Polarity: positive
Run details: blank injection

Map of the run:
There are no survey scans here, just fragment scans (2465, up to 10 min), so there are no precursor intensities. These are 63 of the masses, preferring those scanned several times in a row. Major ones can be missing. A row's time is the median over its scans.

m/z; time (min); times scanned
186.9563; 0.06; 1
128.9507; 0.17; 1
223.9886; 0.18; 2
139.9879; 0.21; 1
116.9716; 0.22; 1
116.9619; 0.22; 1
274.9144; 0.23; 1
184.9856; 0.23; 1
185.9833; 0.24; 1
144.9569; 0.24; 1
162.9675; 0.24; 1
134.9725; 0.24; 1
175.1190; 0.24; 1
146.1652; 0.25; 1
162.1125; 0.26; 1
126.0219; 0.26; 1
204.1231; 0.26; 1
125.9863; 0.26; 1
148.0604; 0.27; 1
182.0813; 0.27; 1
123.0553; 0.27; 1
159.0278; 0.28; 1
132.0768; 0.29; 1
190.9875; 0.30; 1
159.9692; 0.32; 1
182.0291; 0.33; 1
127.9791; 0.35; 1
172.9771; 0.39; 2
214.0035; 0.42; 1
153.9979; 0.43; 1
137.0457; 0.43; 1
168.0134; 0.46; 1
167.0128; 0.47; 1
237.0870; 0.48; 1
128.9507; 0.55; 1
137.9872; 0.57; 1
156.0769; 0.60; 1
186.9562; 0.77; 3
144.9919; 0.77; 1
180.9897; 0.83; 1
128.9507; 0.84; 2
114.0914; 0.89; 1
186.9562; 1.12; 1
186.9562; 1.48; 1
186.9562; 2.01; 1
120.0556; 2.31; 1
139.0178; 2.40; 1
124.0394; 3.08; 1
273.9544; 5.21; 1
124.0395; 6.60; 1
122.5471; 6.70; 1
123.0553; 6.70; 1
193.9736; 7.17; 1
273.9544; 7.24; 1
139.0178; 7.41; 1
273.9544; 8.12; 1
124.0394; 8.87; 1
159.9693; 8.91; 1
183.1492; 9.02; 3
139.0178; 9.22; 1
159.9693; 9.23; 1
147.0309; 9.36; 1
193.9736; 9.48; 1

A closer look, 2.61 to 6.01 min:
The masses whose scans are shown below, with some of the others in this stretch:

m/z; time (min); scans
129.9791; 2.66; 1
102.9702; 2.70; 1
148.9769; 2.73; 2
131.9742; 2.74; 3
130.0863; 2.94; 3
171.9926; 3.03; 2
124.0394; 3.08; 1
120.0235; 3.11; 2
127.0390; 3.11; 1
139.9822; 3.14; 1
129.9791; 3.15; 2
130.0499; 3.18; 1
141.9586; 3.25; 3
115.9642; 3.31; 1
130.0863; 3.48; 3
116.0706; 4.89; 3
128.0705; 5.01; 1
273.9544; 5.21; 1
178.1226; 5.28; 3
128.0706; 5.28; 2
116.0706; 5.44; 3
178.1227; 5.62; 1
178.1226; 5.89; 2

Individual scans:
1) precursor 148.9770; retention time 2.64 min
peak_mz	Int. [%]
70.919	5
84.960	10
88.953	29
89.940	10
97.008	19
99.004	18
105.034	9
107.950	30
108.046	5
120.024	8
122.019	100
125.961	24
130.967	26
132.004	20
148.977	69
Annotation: Likely iron adduct ion: FeC2H7NO3+. This scan alone may not settle the call. (p = 0.95)

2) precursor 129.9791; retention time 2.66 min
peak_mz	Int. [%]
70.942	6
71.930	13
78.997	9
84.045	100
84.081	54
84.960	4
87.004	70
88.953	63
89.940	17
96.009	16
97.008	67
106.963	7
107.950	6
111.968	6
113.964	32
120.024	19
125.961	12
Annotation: Unknown.

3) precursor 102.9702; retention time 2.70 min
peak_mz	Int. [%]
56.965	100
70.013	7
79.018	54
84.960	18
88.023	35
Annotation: Likely calcium adduct ion: CaC2H2NNa+. (p = 0.53)

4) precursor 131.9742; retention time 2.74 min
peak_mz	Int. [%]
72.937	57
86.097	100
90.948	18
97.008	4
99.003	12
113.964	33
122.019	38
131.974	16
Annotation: Likely iron adduct ion: FeC2H6NO2+. (p = 0.97)

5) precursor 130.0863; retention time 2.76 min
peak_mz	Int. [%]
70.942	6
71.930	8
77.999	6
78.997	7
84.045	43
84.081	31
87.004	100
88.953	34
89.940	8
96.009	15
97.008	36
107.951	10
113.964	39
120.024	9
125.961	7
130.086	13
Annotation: C6H12NO2+; most likely C6H11NO2 as [M+H]+. No structure assigned. Much of the strong signal is not assigned to this ion.

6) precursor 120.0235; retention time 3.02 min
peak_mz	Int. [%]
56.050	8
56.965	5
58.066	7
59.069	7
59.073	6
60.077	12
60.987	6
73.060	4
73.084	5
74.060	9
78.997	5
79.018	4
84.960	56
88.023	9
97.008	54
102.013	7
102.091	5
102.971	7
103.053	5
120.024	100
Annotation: Losses from the precursor: H2O to 102.013.

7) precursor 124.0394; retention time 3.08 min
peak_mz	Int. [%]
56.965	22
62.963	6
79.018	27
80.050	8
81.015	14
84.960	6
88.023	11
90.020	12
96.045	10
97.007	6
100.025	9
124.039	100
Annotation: Tentative composition C6H6NO2+. Possibly formed in the source.

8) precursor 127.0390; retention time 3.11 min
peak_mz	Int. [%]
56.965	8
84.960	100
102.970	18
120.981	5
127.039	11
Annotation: Tentative composition C6H7O3+. Much of the strong signal is not assigned to this ion.

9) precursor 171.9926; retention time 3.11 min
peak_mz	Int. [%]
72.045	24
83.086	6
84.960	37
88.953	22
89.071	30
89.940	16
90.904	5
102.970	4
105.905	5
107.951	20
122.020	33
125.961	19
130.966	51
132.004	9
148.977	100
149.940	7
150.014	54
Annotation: Reads as inorganic or metal-containing ion. (p = 0.80)

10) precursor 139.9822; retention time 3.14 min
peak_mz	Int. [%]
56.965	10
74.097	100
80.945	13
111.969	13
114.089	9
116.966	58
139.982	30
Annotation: Reads as inorganic or metal-containing ion. (p = 0.80)

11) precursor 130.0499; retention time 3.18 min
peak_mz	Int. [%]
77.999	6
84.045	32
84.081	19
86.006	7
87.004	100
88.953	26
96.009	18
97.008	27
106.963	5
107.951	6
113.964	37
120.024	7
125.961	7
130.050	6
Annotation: C5H8NO3+; most likely C5H7NO3 as [M+H]+. No structure assigned. Much of the strong signal is not assigned to this ion.

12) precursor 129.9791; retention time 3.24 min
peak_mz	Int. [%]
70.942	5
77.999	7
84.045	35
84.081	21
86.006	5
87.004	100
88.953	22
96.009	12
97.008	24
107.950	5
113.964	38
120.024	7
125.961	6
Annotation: Unknown.

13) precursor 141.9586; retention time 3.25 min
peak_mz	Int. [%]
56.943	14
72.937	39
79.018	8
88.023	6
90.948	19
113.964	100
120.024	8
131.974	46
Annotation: Reads as inorganic or metal-containing ion. (p = 0.80)

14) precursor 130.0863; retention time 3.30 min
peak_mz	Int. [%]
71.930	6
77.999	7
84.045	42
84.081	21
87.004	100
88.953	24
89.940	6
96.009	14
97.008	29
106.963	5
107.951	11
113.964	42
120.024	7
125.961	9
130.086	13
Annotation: C6H12NO2+; most likely C6H11NO2 as [M+H]+. No structure assigned. Much of the strong signal is not assigned to this ion.

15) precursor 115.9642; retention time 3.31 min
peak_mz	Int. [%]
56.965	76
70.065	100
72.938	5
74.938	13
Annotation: Reads as inorganic or metal-containing ion. (p = 0.80)

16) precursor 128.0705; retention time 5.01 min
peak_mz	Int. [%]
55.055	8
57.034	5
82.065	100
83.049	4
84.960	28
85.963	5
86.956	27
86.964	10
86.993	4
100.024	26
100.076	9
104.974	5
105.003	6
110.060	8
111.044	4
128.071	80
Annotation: Composition C6H10NO2+; not identified further. (p = 0.99).
Fragment ions:
  128.071 C6H10NO2+ (precursor)
  111.044 C6H7O2+ loss of NH3
  110.060 C6H8NO+ loss of H2O
  100.076 C5H10NO+ loss of CO
  83.049 C5H7O+ loss of CH3NO
  82.065 C5H8N+ loss of CH2O2
  57.034 C3H5O+ loss of C3H5NO
  55.055 C4H7+ loss of C2H3NO2

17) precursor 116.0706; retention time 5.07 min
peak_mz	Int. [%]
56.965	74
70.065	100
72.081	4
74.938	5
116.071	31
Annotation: Proline, O=C(O)C1CCCN1; C5H9NO2, [M+H]+. No standard was run. (p = 0.93). Class: Carboxylic acids and derivatives.
Structure candidates for C5H9NO2 [M+H]+, most likely first:
  Proline, O=C(O)C1CCCN1 0.93
  not listed 0.07
Fragment ions:
  116.071 C5H10NO2+ (precursor)
  72.081 C4H10N+ loss of CO2
  70.065 C4H8N+ pyrrolinium (proline/pyrrolidine immonium)

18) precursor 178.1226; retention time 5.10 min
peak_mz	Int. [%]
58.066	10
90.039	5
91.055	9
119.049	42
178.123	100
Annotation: Composition C11H16NO+; not identified further. (p = 1.00). Class: Benzene and substituted derivatives.
Structure candidates for C11H16NO [M]+, most likely first:
  (3-formylphenyl)methyl-trimethylazanium, C[N+](C)(C)Cc1cccc(C=O)c1 0.34
  (2-formylphenyl)methyl-trimethylazanium, C[N+](C)(C)Cc1ccccc1C=O 0.27
  trimethyl(phenacyl)azanium, C[N+](C)(C)CC(=O)c1ccccc1 0.16
  (4-formylphenyl)methyl-trimethylazanium, C[N+](C)(C)Cc1ccc(C=O)cc1 0.04
  not listed 0.19
Fragment ions:
  178.123 C11H16NO+ (precursor)
  119.049 C8H7O+ loss of C3H9N
  91.055 C7H7+ loss of C4H9NO
  58.066 C3H8N+ loss of C8H8O

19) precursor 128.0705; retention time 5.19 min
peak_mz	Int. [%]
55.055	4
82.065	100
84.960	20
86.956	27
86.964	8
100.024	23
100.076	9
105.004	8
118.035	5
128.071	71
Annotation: Composition C6H10NO2+; not identified further. (p = 0.99).
Fragment ions:
  128.071 C6H10NO2+ (precursor)
  100.076 C5H10NO+ loss of CO
  82.065 C5H8N+ loss of CH2O2
  55.055 C4H7+ loss of C2H3NO2

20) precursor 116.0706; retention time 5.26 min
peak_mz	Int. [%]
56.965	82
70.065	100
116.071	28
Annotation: Proline, O=C(O)C1CCCN1; C5H9NO2, [M+H]+. No standard was run. (p = 0.93). Class: Carboxylic acids and derivatives.
Structure candidates for C5H9NO2 [M+H]+, most likely first:
  Proline, O=C(O)C1CCCN1 0.93
  not listed 0.07
Fragment ions:
  116.071 C5H10NO2+ (precursor)
  70.065 C4H8N+ pyrrolinium (proline/pyrrolidine immonium)

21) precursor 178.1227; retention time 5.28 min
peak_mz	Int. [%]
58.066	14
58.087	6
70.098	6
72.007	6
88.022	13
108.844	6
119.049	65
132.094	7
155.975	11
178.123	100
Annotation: Composition C11H16NO+; not identified further. (p = 1.00).
Structure candidates for C11H16NO [M]+, most likely first:
  trimethyl(phenacyl)azanium, C[N+](C)(C)CC(=O)c1ccccc1 0.25
  (2-formylphenyl)methyl-trimethylazanium, C[N+](C)(C)Cc1ccccc1C=O 0.11
  trimethyl-(4-methylbenzoyl)azanium, Cc1ccc(C(=O)[N+](C)(C)C)cc1 0.05
  not listed 0.59
Fragment ions:
  178.123 C11H16NO+ (precursor)
  132.094 C10H12+•
  119.049 C8H7O+ loss of C3H9N
  58.066 C3H8N+ loss of C8H8O

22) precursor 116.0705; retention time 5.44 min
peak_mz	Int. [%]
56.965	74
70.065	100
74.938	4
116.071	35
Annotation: Proline, O=C(O)C1CCCN1; C5H9NO2, [M+H]+. No standard was run. (p = 0.93). Class: Carboxylic acids and derivatives.
Structure candidates for C5H9NO2 [M+H]+, most likely first:
  Proline, O=C(O)C1CCCN1 0.93
  not listed 0.07
Fragment ions:
  116.071 C5H10NO2+ (precursor)
  70.065 C4H8N+ pyrrolinium (proline/pyrrolidine immonium)

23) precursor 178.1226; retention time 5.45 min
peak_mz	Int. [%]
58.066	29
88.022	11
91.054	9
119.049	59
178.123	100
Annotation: Composition C11H16NO+; not identified further. (p = 1.00). Class: Benzene and substituted derivatives.
Structure candidates for C11H16NO [M]+, most likely first:
  (3-formylphenyl)methyl-trimethylazanium, C[N+](C)(C)Cc1cccc(C=O)c1 0.34
  (2-formylphenyl)methyl-trimethylazanium, C[N+](C)(C)Cc1ccccc1C=O 0.27
  trimethyl(phenacyl)azanium, C[N+](C)(C)CC(=O)c1ccccc1 0.16
  (4-formylphenyl)methyl-trimethylazanium, C[N+](C)(C)Cc1ccc(C=O)cc1 0.04
  not listed 0.19
Fragment ions:
  178.123 C11H16NO+ (precursor)
  119.049 C8H7O+ loss of C3H9N
  91.054 C7H7+ loss of C4H9NO
  58.066 C3H8N+ loss of C8H8O

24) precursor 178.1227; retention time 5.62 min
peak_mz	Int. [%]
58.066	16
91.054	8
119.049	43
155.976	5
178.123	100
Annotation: Composition C11H16NO+; not identified further. (p = 1.00). Class: Benzene and substituted derivatives.
Structure candidates for C11H16NO [M]+, most likely first:
  (3-formylphenyl)methyl-trimethylazanium, C[N+](C)(C)Cc1cccc(C=O)c1 0.34
  (2-formylphenyl)methyl-trimethylazanium, C[N+](C)(C)Cc1ccccc1C=O 0.27
  trimethyl(phenacyl)azanium, C[N+](C)(C)CC(=O)c1ccccc1 0.16
  (4-formylphenyl)methyl-trimethylazanium, C[N+](C)(C)Cc1ccc(C=O)cc1 0.04
  not listed 0.19
Fragment ions:
  178.123 C11H16NO+ (precursor)
  119.049 C8H7O+ loss of C3H9N
  91.054 C7H7+ loss of C4H9NO
  58.066 C3H8N+ loss of C8H8O

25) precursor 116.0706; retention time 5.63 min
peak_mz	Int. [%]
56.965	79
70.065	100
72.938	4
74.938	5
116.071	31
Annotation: Proline, O=C(O)C1CCCN1; C5H9NO2, [M+H]+. No standard was run. (p = 0.93). Class: Carboxylic acids and derivatives.
Structure candidates for C5H9NO2 [M+H]+, most likely first:
  Proline, O=C(O)C1CCCN1 0.93
  not listed 0.07
Fragment ions:
  116.071 C5H10NO2+ (precursor)
  70.065 C4H8N+ pyrrolinium (proline/pyrrolidine immonium)

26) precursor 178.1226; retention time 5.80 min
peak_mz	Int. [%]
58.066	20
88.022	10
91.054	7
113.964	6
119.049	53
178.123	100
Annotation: Composition C11H16NO+; not identified further. (p = 1.00).
Structure candidates for C11H16NO [M]+, most likely first:
  (3-formylphenyl)methyl-trimethylazanium, C[N+](C)(C)Cc1cccc(C=O)c1 0.34
  (2-formylphenyl)methyl-trimethylazanium, C[N+](C)(C)Cc1ccccc1C=O 0.27
  trimethyl(phenacyl)azanium, C[N+](C)(C)CC(=O)c1ccccc1 0.16
  (4-formylphenyl)methyl-trimethylazanium, C[N+](C)(C)Cc1ccc(C=O)cc1 0.04
  not listed 0.19
Fragment ions:
  178.123 C11H16NO+ (precursor)
  119.049 C8H7O+ loss of C3H9N
  91.054 C7H7+ loss of C4H9NO
  58.066 C3H8N+ loss of C8H8O

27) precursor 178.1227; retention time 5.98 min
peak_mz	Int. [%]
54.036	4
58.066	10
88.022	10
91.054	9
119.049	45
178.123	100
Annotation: Composition C11H16NO+; not identified further. (p = 1.00).
Structure candidates for C11H16NO [M]+, most likely first:
  (3-formylphenyl)methyl-trimethylazanium, C[N+](C)(C)Cc1cccc(C=O)c1 0.34
  (2-formylphenyl)methyl-trimethylazanium, C[N+](C)(C)Cc1ccccc1C=O 0.27
  trimethyl(phenacyl)azanium, C[N+](C)(C)CC(=O)c1ccccc1 0.16
  (4-formylphenyl)methyl-trimethylazanium, C[N+](C)(C)Cc1ccc(C=O)cc1 0.04
  not listed 0.19
Fragment ions:
  178.123 C11H16NO+ (precursor)
  119.049 C8H7O+ loss of C3H9N
  91.054 C7H7+ loss of C4H9NO
  58.066 C3H8N+ loss of C8H8O

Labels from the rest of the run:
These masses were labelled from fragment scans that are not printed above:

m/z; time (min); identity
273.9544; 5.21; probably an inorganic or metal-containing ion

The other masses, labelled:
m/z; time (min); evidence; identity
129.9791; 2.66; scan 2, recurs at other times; unassigned (perhaps background, or a peak's tail)
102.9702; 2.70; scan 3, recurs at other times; probably a calcium adduct ion (perhaps background, or a peak's tail)
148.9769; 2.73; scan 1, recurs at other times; probably an iron adduct ion (perhaps background, or a peak's tail)
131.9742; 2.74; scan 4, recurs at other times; probably an iron adduct ion (perhaps background, or a peak's tail)
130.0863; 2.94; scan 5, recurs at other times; probably C6H11NO2 [M+H]+ (the spectrum may be mixed) (perhaps background, or a peak's tail)
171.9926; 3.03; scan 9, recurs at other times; probably an inorganic or metal-containing ion (perhaps background, or a peak's tail)
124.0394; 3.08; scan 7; tentatively C6H6NO2+
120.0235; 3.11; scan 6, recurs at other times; unassigned (perhaps background, or a peak's tail)
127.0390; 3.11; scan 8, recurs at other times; tentatively C6H7O3+ (the spectrum may be mixed) (perhaps background, or a peak's tail)
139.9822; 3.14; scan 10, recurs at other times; probably an inorganic or metal-containing ion (perhaps background, or a peak's tail)
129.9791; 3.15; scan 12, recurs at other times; unassigned (perhaps background, or a peak's tail)
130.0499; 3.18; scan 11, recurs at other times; probably C5H7NO3 [M+H]+ (the spectrum may be mixed) (perhaps background, or a peak's tail)
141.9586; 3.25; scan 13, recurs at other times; probably an inorganic or metal-containing ion (perhaps background, or a peak's tail)
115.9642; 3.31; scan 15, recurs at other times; probably an inorganic or metal-containing ion (perhaps background, or a peak's tail)
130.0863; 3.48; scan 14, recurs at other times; probably C6H11NO2 [M+H]+ (the spectrum may be mixed) (perhaps background, or a peak's tail)
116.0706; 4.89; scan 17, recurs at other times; Proline, C5H9NO2 [M+H]+ (perhaps background, or a peak's tail)
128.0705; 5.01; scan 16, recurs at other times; C6H10NO2+ (perhaps background, or a peak's tail)
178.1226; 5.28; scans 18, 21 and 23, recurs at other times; C11H16NO+ (perhaps background, or a peak's tail)
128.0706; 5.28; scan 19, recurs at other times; C6H10NO2+ (perhaps background, or a peak's tail)
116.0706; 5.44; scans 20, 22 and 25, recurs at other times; Proline, C5H9NO2 [M+H]+ (perhaps background, or a peak's tail)
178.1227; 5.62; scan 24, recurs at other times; C11H16NO+ (perhaps background, or a peak's tail)
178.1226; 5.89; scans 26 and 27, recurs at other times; C11H16NO+ (perhaps background, or a peak's tail)